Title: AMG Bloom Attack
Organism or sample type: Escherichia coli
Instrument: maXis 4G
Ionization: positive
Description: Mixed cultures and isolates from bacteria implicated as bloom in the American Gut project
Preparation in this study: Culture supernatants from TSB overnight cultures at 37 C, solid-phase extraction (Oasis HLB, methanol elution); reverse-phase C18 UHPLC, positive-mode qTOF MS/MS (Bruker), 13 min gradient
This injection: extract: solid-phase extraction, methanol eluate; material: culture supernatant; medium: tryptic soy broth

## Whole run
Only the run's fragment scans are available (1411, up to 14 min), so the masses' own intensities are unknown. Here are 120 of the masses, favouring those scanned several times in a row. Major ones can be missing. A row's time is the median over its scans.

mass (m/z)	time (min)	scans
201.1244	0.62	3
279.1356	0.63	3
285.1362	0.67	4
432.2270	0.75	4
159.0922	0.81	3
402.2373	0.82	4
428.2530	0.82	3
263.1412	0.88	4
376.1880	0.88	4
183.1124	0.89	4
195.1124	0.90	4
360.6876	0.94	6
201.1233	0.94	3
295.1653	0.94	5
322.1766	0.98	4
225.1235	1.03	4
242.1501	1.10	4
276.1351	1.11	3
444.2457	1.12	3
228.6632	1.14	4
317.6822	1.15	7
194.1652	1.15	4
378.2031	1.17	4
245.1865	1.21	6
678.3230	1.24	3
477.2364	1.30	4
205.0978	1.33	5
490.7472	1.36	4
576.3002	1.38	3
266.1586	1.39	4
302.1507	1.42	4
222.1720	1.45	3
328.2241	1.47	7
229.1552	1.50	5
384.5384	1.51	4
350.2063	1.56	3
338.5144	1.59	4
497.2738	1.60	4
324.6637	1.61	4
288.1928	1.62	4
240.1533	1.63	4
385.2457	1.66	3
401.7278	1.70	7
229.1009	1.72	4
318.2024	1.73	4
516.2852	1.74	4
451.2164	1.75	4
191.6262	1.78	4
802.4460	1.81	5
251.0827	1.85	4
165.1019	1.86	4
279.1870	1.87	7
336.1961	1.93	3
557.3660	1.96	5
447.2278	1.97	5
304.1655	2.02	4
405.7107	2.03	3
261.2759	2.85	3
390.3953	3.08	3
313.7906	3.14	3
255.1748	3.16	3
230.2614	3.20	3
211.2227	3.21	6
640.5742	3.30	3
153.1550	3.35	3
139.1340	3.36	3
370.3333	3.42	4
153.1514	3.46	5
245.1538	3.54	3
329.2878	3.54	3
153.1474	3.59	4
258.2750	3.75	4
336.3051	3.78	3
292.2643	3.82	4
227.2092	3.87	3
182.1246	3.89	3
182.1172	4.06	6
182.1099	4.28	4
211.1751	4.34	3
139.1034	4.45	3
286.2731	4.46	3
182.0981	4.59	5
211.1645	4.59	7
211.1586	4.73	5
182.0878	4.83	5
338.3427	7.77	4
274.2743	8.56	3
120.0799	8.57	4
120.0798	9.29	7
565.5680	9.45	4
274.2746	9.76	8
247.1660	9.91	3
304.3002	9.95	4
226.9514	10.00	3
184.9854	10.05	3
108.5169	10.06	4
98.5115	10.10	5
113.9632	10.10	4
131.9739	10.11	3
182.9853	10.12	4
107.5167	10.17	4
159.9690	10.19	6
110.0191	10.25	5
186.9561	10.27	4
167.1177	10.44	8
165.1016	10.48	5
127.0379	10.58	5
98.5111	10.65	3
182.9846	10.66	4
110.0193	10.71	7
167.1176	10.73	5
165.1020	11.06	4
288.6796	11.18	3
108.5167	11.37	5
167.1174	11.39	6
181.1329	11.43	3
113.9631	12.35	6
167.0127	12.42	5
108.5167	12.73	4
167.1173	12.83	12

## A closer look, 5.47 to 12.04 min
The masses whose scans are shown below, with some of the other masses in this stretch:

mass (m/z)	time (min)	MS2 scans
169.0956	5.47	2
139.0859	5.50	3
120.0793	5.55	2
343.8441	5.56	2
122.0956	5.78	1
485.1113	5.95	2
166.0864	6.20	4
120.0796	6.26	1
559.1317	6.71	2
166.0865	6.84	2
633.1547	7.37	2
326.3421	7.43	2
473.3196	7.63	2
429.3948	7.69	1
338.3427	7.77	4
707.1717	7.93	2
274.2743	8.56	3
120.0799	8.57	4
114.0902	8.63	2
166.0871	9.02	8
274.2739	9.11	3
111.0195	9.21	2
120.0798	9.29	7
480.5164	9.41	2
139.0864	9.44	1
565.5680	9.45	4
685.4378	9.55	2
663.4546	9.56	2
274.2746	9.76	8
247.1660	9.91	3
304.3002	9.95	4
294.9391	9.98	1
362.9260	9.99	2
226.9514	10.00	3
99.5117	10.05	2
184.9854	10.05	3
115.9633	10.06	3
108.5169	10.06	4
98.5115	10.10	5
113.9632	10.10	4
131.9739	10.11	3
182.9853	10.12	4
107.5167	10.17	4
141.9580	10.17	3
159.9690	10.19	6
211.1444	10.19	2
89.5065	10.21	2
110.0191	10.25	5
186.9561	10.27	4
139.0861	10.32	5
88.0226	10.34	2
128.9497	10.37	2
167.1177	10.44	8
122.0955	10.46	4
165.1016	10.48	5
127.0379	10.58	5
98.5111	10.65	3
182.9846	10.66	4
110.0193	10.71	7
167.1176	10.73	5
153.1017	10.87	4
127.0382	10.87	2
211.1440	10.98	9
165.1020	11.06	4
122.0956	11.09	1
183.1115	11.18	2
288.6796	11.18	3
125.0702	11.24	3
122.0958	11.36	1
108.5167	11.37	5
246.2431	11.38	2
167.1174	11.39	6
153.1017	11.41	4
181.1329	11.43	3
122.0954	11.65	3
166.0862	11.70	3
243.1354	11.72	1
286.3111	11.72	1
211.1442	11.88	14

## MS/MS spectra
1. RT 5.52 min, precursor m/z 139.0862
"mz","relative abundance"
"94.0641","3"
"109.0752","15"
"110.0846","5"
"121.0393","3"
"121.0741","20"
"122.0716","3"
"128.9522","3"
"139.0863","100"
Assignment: Ion C7H11N2O+, likely [M+H]+ of C7H10N2O; structure open.
Possible structures for C7H10N2O [M+H]+ (probability):
- 2-(3-methylpyrazin-2-yl)ethanol, Cc1nccnc1CCO, p=23%
- 2-(6-methylpyrazin-2-yl)ethanol, Cc1cncc(CCO)n1, p=21%
- 2-(5-methylpyrazin-2-yl)ethanol, Cc1cnc(CCO)cn1, p=5%
- 3-(2-methyl-1H-imidazol-5-yl)prop-2-en-1-ol, Cc1ncc(C=CCO)[nH]1, p=3%
- other, p=48%
Peaks:
- m/z 94.0641 C6H8N+ (CH3NO lost)
- m/z 109.0752 C6H9N2+ (CH2O lost)
- m/z 121.0741 C7H9N2+ (H2O lost)
- m/z 139.0863 C7H11N2O+ (precursor)

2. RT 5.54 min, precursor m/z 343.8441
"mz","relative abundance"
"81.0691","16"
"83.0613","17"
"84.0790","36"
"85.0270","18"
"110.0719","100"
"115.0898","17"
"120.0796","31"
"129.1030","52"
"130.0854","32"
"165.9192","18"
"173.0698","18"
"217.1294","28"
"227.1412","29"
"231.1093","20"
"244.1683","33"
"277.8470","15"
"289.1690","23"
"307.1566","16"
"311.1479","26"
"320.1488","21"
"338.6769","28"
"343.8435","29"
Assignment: By mass alone: 84.0790 C5H10N+, 83.0613 C4H7N2+. Often a marker: 84.0790 (lysine or pipecolate immonium); isomers are possible.

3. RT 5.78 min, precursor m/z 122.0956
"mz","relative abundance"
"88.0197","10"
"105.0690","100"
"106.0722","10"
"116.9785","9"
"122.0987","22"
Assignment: Ion formula C8H12N+; adduct and structure open.
Peaks:
- m/z 105.0690 C8H9+ (NH3 lost)

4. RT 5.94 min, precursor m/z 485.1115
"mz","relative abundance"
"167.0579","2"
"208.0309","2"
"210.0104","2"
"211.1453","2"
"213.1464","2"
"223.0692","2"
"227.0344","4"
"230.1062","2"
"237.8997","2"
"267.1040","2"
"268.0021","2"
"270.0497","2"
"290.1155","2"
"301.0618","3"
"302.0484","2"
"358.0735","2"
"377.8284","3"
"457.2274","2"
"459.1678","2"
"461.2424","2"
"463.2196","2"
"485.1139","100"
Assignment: Ion formula C23H21F3N2NaO3S+; adduct and structure open. Another ion of the same compound would help confirm this.

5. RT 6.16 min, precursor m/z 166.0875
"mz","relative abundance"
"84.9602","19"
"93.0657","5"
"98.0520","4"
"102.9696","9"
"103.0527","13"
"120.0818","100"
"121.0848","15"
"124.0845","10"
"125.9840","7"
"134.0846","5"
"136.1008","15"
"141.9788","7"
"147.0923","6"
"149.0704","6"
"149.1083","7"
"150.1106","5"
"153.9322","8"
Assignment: Ion C9H12NO2+, likely [M+H]+ of C9H11NO2; structure open.
Peaks:
- m/z 103.0527 C8H7+ (CH5NO2 lost)
- m/z 120.0818 C8H10N+ (CH2O2 lost)

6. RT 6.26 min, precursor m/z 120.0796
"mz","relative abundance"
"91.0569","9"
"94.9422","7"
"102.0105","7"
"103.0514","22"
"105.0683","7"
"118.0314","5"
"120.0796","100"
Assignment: Ion formula probably C8H10N+. May be an in-source fragment.

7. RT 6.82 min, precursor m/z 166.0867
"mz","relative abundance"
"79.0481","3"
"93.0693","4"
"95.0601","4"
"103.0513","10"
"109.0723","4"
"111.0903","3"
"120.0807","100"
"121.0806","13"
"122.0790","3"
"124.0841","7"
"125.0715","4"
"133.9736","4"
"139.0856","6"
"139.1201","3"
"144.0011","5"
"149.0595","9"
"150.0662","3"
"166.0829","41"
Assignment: Ion formula C9H12NO2+; adduct and structure open.
Peaks:
- m/z 120.0807 C8H10N+ (CH2O2 lost)
- m/z 149.0595 C9H9O2+ (NH3 lost)

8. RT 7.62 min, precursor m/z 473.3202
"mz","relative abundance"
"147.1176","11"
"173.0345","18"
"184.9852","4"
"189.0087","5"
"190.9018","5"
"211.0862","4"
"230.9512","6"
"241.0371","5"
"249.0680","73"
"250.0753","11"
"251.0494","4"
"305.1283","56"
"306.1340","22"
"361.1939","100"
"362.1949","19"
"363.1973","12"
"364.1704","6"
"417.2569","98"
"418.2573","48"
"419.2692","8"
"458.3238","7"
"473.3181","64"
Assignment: Ion C29H46O3P+, likely [M+H]+ of C29H45O3P; structure open. Likely class: Benzene and substituted derivatives.
Possible structures for C29H45O3P [M+H]+ (probability):
- CC(C)(C)c1ccc(OP(C)(=O)Oc2ccc(C(C)(C)C)cc2C(C)(C)C)c(C(C)(C)C)c1, p=25%
- bis(2,4-ditert-butylphenyl) methyl phosphite, COP(Oc1ccc(C(C)(C)C)cc1C(C)(C)C)Oc1ccc(C(C)(C)C)cc1C(C)(C)C, p=14%
- Cc1cc(C(C)(C)C)c(OP(O)Oc2ccc(C(C)(C)C)cc2C(C)(C)C)c(C(C)(C)C)c1, p=11%
- other, p=50%
Peaks:
- m/z 147.1176 C11H15+
- m/z 173.0345 C7H10O3P+
- m/z 305.1283 C17H22O3P+ (C12H24 lost)
- m/z 361.1939 C21H30O3P+ (C8H16 lost)
- m/z 417.2569 C25H38O3P+ (C4H8 lost)
- m/z 419.2692 C25H40O3P+ (C4H6 lost)
- m/z 473.3181 C29H46O3P+ (precursor)

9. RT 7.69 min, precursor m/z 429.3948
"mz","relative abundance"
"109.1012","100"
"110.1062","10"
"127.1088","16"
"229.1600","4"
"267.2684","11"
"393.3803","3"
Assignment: Ion formula C26H53O4+; adduct and structure open. Another ion of the same compound would help confirm this.
Peaks:
- m/z 109.1012 C8H13+
- m/z 267.2684 C18H35O+ (C8H18O3 lost)

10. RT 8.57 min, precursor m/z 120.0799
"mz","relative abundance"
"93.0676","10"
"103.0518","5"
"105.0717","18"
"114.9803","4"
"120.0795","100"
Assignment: Ion formula probably C8H10N+.

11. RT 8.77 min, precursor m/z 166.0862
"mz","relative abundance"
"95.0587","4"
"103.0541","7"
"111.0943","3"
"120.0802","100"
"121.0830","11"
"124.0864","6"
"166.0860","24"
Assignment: Phenylalanine, C9H11NO2, [M+H]+, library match (level 2). SMILES NC(Cc1ccccc1)C(=O)O.
Peaks:
- m/z 103.0541 C8H7+ (CH5NO2 lost)
- m/z 120.0802 C8H10N+ (CH2O2 lost)
- m/z 166.0860 C9H12NO2+ (precursor)

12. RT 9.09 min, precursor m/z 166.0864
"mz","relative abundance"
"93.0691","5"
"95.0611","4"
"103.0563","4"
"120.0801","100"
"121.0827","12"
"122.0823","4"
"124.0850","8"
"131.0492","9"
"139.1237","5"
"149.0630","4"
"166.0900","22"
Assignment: Ion C9H12NO2+, likely [M+H]+ of C9H11NO2; structure open.
Possible structures (probability):
- Cinnamic acid, O=C(O)C=Cc1ccccc1 as [M+NH4]+, p=7%
- Phenylalanine, NC(Cc1ccccc1)C(=O)O as [M+H]+, p=5%
- other, p=88%
Peaks:
- m/z 93.0691 C7H9+ (C2H3NO2 lost)
- m/z 120.0801 C8H10N+ (CH2O2 lost)
- m/z 131.0492 C9H7O+ (H2O + NH3 lost)

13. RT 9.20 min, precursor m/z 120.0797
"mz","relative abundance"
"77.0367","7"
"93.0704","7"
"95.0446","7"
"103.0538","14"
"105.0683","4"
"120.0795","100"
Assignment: Ion formula C8H10N+; adduct and structure open.
Peaks:
- m/z 93.0704 C7H9+ (HCN lost)
- m/z 103.0538 C8H7+ (NH3 lost)
- m/z 120.0795 C8H10N+ (precursor)

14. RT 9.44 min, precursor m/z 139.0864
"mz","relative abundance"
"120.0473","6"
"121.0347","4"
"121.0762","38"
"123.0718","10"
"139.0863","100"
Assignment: Ion C7H11N2O+, likely [M+H]+ of C7H10N2O; structure open.
Possible structures for C7H10N2O [M+H]+ (probability):
- 2-hydroxy-1-methyl-3,4-dihydro-2H-pyridine-5-carbonitrile, CN1C=C(C#N)CCC1O, p=15%
- (5-cyclopropyl-1H-imidazol-2-yl)methanol, OCc1ncc(C2CC2)[nH]1, p=6%
- 6-methyl-6,7-dihydro-5H-pyrrolo[1,2-a]imidazol-7-ol, CC1Cn2ccnc2C1O, p=5%
- other, p=74%
Peaks:
- m/z 121.0762 C7H9N2+ (H2O lost)
- m/z 139.0863 C7H11N2O+ (precursor)

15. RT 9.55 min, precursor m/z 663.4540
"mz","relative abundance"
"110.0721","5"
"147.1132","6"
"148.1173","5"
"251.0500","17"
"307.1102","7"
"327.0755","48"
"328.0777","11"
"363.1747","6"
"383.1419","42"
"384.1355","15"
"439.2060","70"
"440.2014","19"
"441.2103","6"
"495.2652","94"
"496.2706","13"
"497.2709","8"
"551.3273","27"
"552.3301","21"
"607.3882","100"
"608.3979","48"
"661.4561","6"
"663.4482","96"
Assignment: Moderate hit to Tris(2,4-di-tert-butylphenyl)phosphate, CC(C)(C)c1ccc(OP(=O)(Oc2ccc(C(C)(C)C)cc2C(C)(C)C)Oc2ccc(C(C)(C)C)cc2C(C)(C)C)c(C(C)(C)C)c1; C42H63O4P as [M+H]+. The formula is firmer than the structure.
Peaks:
- m/z 327.0755 C18H16O4P+
- m/z 383.1419 C22H24O4P+
- m/z 439.2060 C26H32O4P+
- m/z 495.2652 C30H40O4P+ (C12H24 lost)
- m/z 551.3273 C34H48O4P+ (C8H16 lost)
- m/z 607.3882 C38H56O4P+ (C4H8 lost)
- m/z 663.4482 C42H64O4P+ (precursor)

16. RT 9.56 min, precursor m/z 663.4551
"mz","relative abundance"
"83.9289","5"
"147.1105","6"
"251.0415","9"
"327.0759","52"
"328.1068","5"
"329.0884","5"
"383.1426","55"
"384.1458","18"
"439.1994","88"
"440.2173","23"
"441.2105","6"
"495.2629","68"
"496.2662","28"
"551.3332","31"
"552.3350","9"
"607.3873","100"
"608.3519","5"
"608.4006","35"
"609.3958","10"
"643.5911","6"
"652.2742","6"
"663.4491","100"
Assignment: [M+H]+ of C42H63O4P. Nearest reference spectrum Tris(2,4-di-tert-butylphenyl)phosphate, CC(C)(C)c1ccc(OP(=O)(Oc2ccc(C(C)(C)C)cc2C(C)(C)C)Oc2ccc(C(C)(C)C)cc2C(C)(C)C)c(C(C)(C)C)c1; the fit is partial, so an isomer is as likely. (Organic acids and derivatives > Organic phosphoric acids and derivatives).
Peaks:
- m/z 327.0759 C18H16O4P+
- m/z 383.1426 C22H24O4P+
- m/z 439.1994 C26H32O4P+
- m/z 495.2629 C30H40O4P+ (C12H24 lost)
- m/z 607.3873 C38H56O4P+ (C4H8 lost)
- m/z 663.4491 C42H64O4P+ (precursor)

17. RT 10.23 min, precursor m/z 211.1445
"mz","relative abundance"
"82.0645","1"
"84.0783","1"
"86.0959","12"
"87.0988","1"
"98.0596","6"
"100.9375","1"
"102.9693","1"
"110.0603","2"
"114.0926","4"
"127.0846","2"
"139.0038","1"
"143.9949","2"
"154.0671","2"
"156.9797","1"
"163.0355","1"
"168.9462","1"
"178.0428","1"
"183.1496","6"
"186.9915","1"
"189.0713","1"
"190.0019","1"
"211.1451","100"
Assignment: Ion formula C11H19N2O2+; adduct and structure open. Likely class: Carboxylic acids and derivatives.
Peaks:
- m/z 82.0645 C5H8N+ (C6H11NO2 lost)
- m/z 86.0959 C5H12N+ (C6H7NO2 lost)
- m/z 98.0596 C5H8NO+ (C6H11NO lost)
- m/z 110.0603 C6H8NO+ (C5H11NO lost)
- m/z 114.0926 C6H12NO+ (C5H7NO lost)
- m/z 127.0846 C6H11N2O+ (C5H8O lost)
- m/z 183.1496 C10H19N2O+ (CO lost)
- m/z 211.1451 C11H19N2O2+ (precursor)

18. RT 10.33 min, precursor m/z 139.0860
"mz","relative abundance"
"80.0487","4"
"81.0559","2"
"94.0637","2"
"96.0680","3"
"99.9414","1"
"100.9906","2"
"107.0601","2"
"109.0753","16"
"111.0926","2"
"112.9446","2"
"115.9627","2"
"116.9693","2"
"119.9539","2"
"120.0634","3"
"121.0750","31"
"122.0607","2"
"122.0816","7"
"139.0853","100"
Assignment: Ion C7H11N2O+, likely [M+H]+ of C7H10N2O; structure open.
Possible structures for C7H10N2O [M+H]+ (probability):
- 2-(3-methylpyrazin-2-yl)ethanol, Cc1nccnc1CCO, p=15%
- 2-(6-methylpyrazin-2-yl)ethanol, Cc1cncc(CCO)n1, p=15%
- 2-(5-methylpyrazin-2-yl)ethanol, Cc1cnc(CCO)cn1, p=5%
- 3-(2-methyl-1H-imidazol-5-yl)prop-2-en-1-ol, Cc1ncc(C=CCO)[nH]1, p=3%
- other, p=62%
Peaks:
- m/z 80.0487 C5H6N+ (C2H5NO lost)
- m/z 94.0637 C6H8N+ (CH3NO lost)
- m/z 107.0601 C6H7N2+ (CH4O lost)
- m/z 109.0753 C6H9N2+ (CH2O lost)
- m/z 111.0926 C6H11N2+ (CO lost)
- m/z 121.0750 C7H9N2+ (H2O lost)
- m/z 122.0607 C7H8NO+ (NH3 lost)
- m/z 139.0853 C7H11N2O+ (precursor)

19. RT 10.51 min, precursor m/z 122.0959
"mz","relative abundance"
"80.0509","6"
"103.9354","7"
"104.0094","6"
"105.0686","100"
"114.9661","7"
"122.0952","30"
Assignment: Ion formula C8H12N+; adduct and structure open.
Peaks:
- m/z 80.0509 C5H6N+ (C3H6 lost)
- m/z 105.0686 C8H9+ (NH3 lost)
- m/z 122.0952 C8H12N+ (precursor)

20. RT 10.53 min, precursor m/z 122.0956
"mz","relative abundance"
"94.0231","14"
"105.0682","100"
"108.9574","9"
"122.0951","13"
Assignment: Ion formula C8H12N+; adduct and structure open.
Peaks:
- m/z 105.0682 C8H9+ (NH3 lost)
- m/z 122.0951 C8H12N+ (precursor)

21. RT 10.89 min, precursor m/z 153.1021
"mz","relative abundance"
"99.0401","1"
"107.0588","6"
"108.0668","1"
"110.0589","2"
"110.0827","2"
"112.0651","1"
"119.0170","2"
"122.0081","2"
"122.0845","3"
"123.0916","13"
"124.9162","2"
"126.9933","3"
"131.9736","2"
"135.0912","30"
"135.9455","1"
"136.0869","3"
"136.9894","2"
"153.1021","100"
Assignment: Ion C8H13N2O+, likely [M+H]+ of C8H12N2O; structure open.
Peaks:
- m/z 107.0588 C6H7N2+ (C2H6O lost)
- m/z 110.0589 C6H8NO+ (C2H5N lost)
- m/z 123.0916 C7H11N2+ (CH2O lost)
- m/z 135.0912 C8H11N2+ (H2O lost)
- m/z 153.1021 C8H13N2O+ (precursor)

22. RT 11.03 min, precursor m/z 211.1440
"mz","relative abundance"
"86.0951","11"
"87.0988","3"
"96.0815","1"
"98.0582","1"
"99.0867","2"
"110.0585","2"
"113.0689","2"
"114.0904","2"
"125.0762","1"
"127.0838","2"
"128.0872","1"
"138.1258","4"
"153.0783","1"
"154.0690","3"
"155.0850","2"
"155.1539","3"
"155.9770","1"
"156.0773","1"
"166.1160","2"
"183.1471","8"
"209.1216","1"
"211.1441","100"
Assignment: Ion formula C11H19N2O2+; adduct and structure open. Likely class: Carboxylic acids and derivatives.
Possible structures for C11H18N2O2 [M+H]+ (probability):
- Cyclo(proline-leucine), CC(C)CC1NC(=O)C2CCCN2C1=O, p=29%
- CCCCC1NC(=O)C2CCCN2C1=O, p=6%
- other, p=65%
Peaks:
- m/z 86.0951 C5H12N+ (C6H7NO2 lost)
- m/z 96.0815 C6H10N+ (C5H9NO2 lost)
- m/z 98.0582 C5H8NO+ (C6H11NO lost)
- m/z 110.0585 C6H8NO+ (C5H11NO lost)
- m/z 114.0904 C6H12NO+ (C5H7NO lost)
- m/z 138.1258 C9H16N+ (C2H3NO2 lost)
- m/z 155.1539 C9H19N2+ (C2O2 lost)
- m/z 183.1471 C10H19N2O+ (CO lost)
- m/z 211.1441 C11H19N2O2+ (precursor)

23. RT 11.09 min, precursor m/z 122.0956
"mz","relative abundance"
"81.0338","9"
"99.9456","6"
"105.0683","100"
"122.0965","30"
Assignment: Ion formula C8H12N+; adduct and structure open.
Peaks:
- m/z 105.0683 C8H9+ (NH3 lost)
- m/z 122.0965 C8H12N+ (precursor)

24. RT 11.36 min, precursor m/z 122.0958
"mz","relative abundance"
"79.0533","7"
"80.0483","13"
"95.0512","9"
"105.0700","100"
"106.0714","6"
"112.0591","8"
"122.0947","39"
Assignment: Phenethylamine, NCCc1ccccc1; C8H11N, [M+H]+. No standard was run. Likely class: Benzene and substituted derivatives.
Possible structures for C8H11N [M+H]+ (probability):
- Phenethylamine, NCCc1ccccc1, p=91%
- other, p=9%
Peaks:
- m/z 79.0533 C6H7+ (C2H5N lost)
- m/z 80.0483 C5H6N+ (C3H6 lost)
- m/z 105.0700 C8H9+ (NH3 lost)
- m/z 122.0947 C8H12N+ (precursor)

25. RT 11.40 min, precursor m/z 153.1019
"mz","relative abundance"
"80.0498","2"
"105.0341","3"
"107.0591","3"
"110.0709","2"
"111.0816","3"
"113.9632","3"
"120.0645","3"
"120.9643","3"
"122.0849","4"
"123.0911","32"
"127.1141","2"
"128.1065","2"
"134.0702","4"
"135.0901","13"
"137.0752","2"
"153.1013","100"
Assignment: Ion C8H13N2O+, likely [M+H]+ of C8H12N2O; structure open.
Peaks:
- m/z 80.0498 C5H6N+ (C3H7NO lost)
- m/z 107.0591 C6H7N2+ (C2H6O lost)
- m/z 111.0816 C7H11O+ (CH2N2 lost)
- m/z 123.0911 C7H11N2+ (CH2O lost)
- m/z 135.0901 C8H11N2+ (H2O lost)
- m/z 153.1013 C8H13N2O+ (precursor)

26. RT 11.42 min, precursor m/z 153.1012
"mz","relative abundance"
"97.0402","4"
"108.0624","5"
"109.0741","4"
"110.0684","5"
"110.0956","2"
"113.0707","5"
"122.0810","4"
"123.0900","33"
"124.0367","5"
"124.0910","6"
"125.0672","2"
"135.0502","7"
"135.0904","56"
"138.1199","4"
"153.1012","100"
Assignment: Ion C8H13N2O+, likely [M+H]+ of C8H12N2O; structure open.
Peaks:
- m/z 97.0402 C4H5N2O+ (C4H8 lost)
- m/z 109.0741 C6H9N2+ (C2H4O lost)
- m/z 110.0956 C7H12N+ (HNCO lost)
- m/z 113.0707 C5H9N2O+ (C3H4 lost)
- m/z 123.0900 C7H11N2+ (CH2O lost)
- m/z 135.0904 C8H11N2+ (H2O lost)
- m/z 153.1012 C8H13N2O+ (precursor)

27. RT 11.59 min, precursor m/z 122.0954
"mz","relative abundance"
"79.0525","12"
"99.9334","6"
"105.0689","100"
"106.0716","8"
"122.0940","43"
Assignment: Ion formula C8H12N+; adduct and structure open. Likely class: Benzene and substituted derivatives.
Peaks:
- m/z 79.0525 C6H7+ (C2H5N lost)
- m/z 105.0689 C8H9+ (NH3 lost)

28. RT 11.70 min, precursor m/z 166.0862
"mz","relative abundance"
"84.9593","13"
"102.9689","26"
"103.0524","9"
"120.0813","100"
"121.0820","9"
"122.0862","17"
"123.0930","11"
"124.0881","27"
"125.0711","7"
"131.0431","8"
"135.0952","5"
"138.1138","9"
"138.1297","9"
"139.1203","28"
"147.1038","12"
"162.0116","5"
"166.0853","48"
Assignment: Ion C9H12NO2+, likely [M+H]+ of C9H11NO2; structure open.
Possible structures for C9H11NO2 [M+H]+ (probability):
- Phenylalanine, NC(Cc1ccccc1)C(=O)O, p=34%
- other, p=66%
Peaks:
- m/z 103.0524 C8H7+ (CH5NO2 lost)
- m/z 120.0813 C8H10N+ (CH2O2 lost)
- m/z 166.0853 C9H12NO2+ (precursor)

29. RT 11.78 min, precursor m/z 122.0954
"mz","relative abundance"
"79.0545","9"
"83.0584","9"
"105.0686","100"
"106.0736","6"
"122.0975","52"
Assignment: Ion formula C8H12N+; adduct and structure open.
Peaks:
- m/z 79.0545 C6H7+ (C2H5N lost)
- m/z 105.0686 C8H9+ (NH3 lost)
- m/z 122.0975 C8H12N+ (precursor)

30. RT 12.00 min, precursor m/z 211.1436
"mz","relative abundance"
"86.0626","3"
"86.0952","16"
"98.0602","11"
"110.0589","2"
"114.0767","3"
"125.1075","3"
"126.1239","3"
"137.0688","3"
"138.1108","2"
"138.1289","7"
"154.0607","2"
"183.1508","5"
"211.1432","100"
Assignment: Ion formula C11H19N2O2+; adduct and structure open. Likely class: Carboxylic acids and derivatives.
Possible structures for C11H18N2O2 [M+H]+ (probability):
- Cyclo(proline-leucine), CC(C)CC1NC(=O)C2CCCN2C1=O, p=10%
- CCCCC1NC(=O)C2CCCN2C1=O, p=9%
- other, p=81%
Peaks:
- m/z 86.0952 C5H12N+ (C6H7NO2 lost)
- m/z 98.0602 C5H8NO+ (C6H11NO lost)
- m/z 110.0589 C6H8NO+ (C5H11NO lost)
- m/z 125.1075 C7H13N2+ (C4H6O2 lost)
- m/z 138.1289 C9H16N+ (C2H3NO2 lost)
- m/z 211.1432 C11H19N2O2+ (precursor)

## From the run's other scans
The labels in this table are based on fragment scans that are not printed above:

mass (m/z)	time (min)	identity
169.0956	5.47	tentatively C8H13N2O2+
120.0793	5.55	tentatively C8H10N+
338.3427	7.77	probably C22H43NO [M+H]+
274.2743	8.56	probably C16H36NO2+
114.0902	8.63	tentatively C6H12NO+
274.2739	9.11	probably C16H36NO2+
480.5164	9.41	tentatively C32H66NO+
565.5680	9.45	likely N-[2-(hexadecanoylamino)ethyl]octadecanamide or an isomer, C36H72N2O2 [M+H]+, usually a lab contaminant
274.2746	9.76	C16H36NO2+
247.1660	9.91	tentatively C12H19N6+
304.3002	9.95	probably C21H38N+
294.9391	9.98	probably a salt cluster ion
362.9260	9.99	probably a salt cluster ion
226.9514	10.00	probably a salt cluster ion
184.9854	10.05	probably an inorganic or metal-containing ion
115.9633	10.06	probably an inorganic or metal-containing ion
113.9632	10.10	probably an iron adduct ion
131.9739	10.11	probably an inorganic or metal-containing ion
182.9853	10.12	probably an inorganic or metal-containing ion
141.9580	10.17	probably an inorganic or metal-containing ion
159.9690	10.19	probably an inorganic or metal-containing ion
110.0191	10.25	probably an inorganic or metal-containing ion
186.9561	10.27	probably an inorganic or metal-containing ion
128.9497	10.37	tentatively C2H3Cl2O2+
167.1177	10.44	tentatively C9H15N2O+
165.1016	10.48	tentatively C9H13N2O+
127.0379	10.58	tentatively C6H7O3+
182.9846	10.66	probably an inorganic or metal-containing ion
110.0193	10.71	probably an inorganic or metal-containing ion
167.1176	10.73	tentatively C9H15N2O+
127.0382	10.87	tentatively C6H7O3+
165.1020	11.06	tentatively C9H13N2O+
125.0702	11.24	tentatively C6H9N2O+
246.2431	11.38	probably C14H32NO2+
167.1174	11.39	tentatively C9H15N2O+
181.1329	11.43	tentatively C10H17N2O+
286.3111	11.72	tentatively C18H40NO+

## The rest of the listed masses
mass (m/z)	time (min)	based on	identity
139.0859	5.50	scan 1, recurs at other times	probably C7H10N2O [M+H]+ (perhaps background, or a peak's tail)
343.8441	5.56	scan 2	unknown
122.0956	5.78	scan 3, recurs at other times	C8H12N+ (perhaps background, or a peak's tail)
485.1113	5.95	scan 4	probably C23H21F3N2NaO3S+
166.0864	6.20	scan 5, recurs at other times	probably C9H11NO2 [M+H]+ (perhaps background, or a peak's tail)
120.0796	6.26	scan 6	tentatively C8H10N+
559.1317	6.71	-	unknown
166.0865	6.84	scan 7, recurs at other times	C9H12NO2+ (perhaps background, or a peak's tail)
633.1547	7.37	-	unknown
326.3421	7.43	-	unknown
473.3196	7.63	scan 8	probably C29H45O3P [M+H]+
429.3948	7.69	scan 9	probably C26H53O4+
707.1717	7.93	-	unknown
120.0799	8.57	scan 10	tentatively C8H10N+
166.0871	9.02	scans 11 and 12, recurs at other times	putatively Phenylalanine, C9H11NO2 [M+H]+ (perhaps background, or a peak's tail)
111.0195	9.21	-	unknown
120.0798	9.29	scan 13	C8H10N+
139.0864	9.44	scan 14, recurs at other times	probably C7H10N2O [M+H]+ (perhaps background, or a peak's tail)
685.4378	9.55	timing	probably [M+Na]+ of the molecule that gives 663.4546 (tentatively Tris(2,4-di-tert-butylphenyl)phosphate or an isomer), usually a lab contaminant
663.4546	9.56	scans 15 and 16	tentatively Tris(2,4-di-tert-butylphenyl)phosphate or an isomer, C42H63O4P [M+H]+, usually a lab contaminant
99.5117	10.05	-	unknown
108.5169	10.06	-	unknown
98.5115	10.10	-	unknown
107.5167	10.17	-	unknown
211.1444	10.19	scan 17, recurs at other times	C11H19N2O2+ (perhaps background, or a peak's tail)
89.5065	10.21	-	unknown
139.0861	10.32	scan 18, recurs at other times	probably C7H10N2O [M+H]+ (perhaps background, or a peak's tail)
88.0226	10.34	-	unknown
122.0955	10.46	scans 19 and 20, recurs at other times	C8H12N+ (perhaps background, or a peak's tail)
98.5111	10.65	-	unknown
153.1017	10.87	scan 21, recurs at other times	probably C8H12N2O [M+H]+ (perhaps background, or a peak's tail)
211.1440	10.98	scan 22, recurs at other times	C11H19N2O2+ (perhaps background, or a peak's tail)
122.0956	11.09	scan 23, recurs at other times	C8H12N+ (perhaps background, or a peak's tail)
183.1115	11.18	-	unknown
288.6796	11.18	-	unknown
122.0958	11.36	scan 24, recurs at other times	Phenethylamine, C8H11N [M+H]+ (perhaps background, or a peak's tail)
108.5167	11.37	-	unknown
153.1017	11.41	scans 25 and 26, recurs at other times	probably C8H12N2O [M+H]+ (perhaps background, or a peak's tail)
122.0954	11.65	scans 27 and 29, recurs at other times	C8H12N+ (perhaps background, or a peak's tail)
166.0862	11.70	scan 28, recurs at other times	probably C9H11NO2 [M+H]+ (perhaps background, or a peak's tail)
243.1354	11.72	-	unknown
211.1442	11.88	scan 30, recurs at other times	C11H19N2O2+ (perhaps background, or a peak's tail)

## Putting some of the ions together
- At 9.56 min, 2 masses probably come from one molecule, tentatively Tris(2,4-di-tert-butylphenyl)phosphate or an isomer (C42H63O4P), usually a lab contaminant: 663.4546 [M+H]+ and 685.4378 [M+Na]+.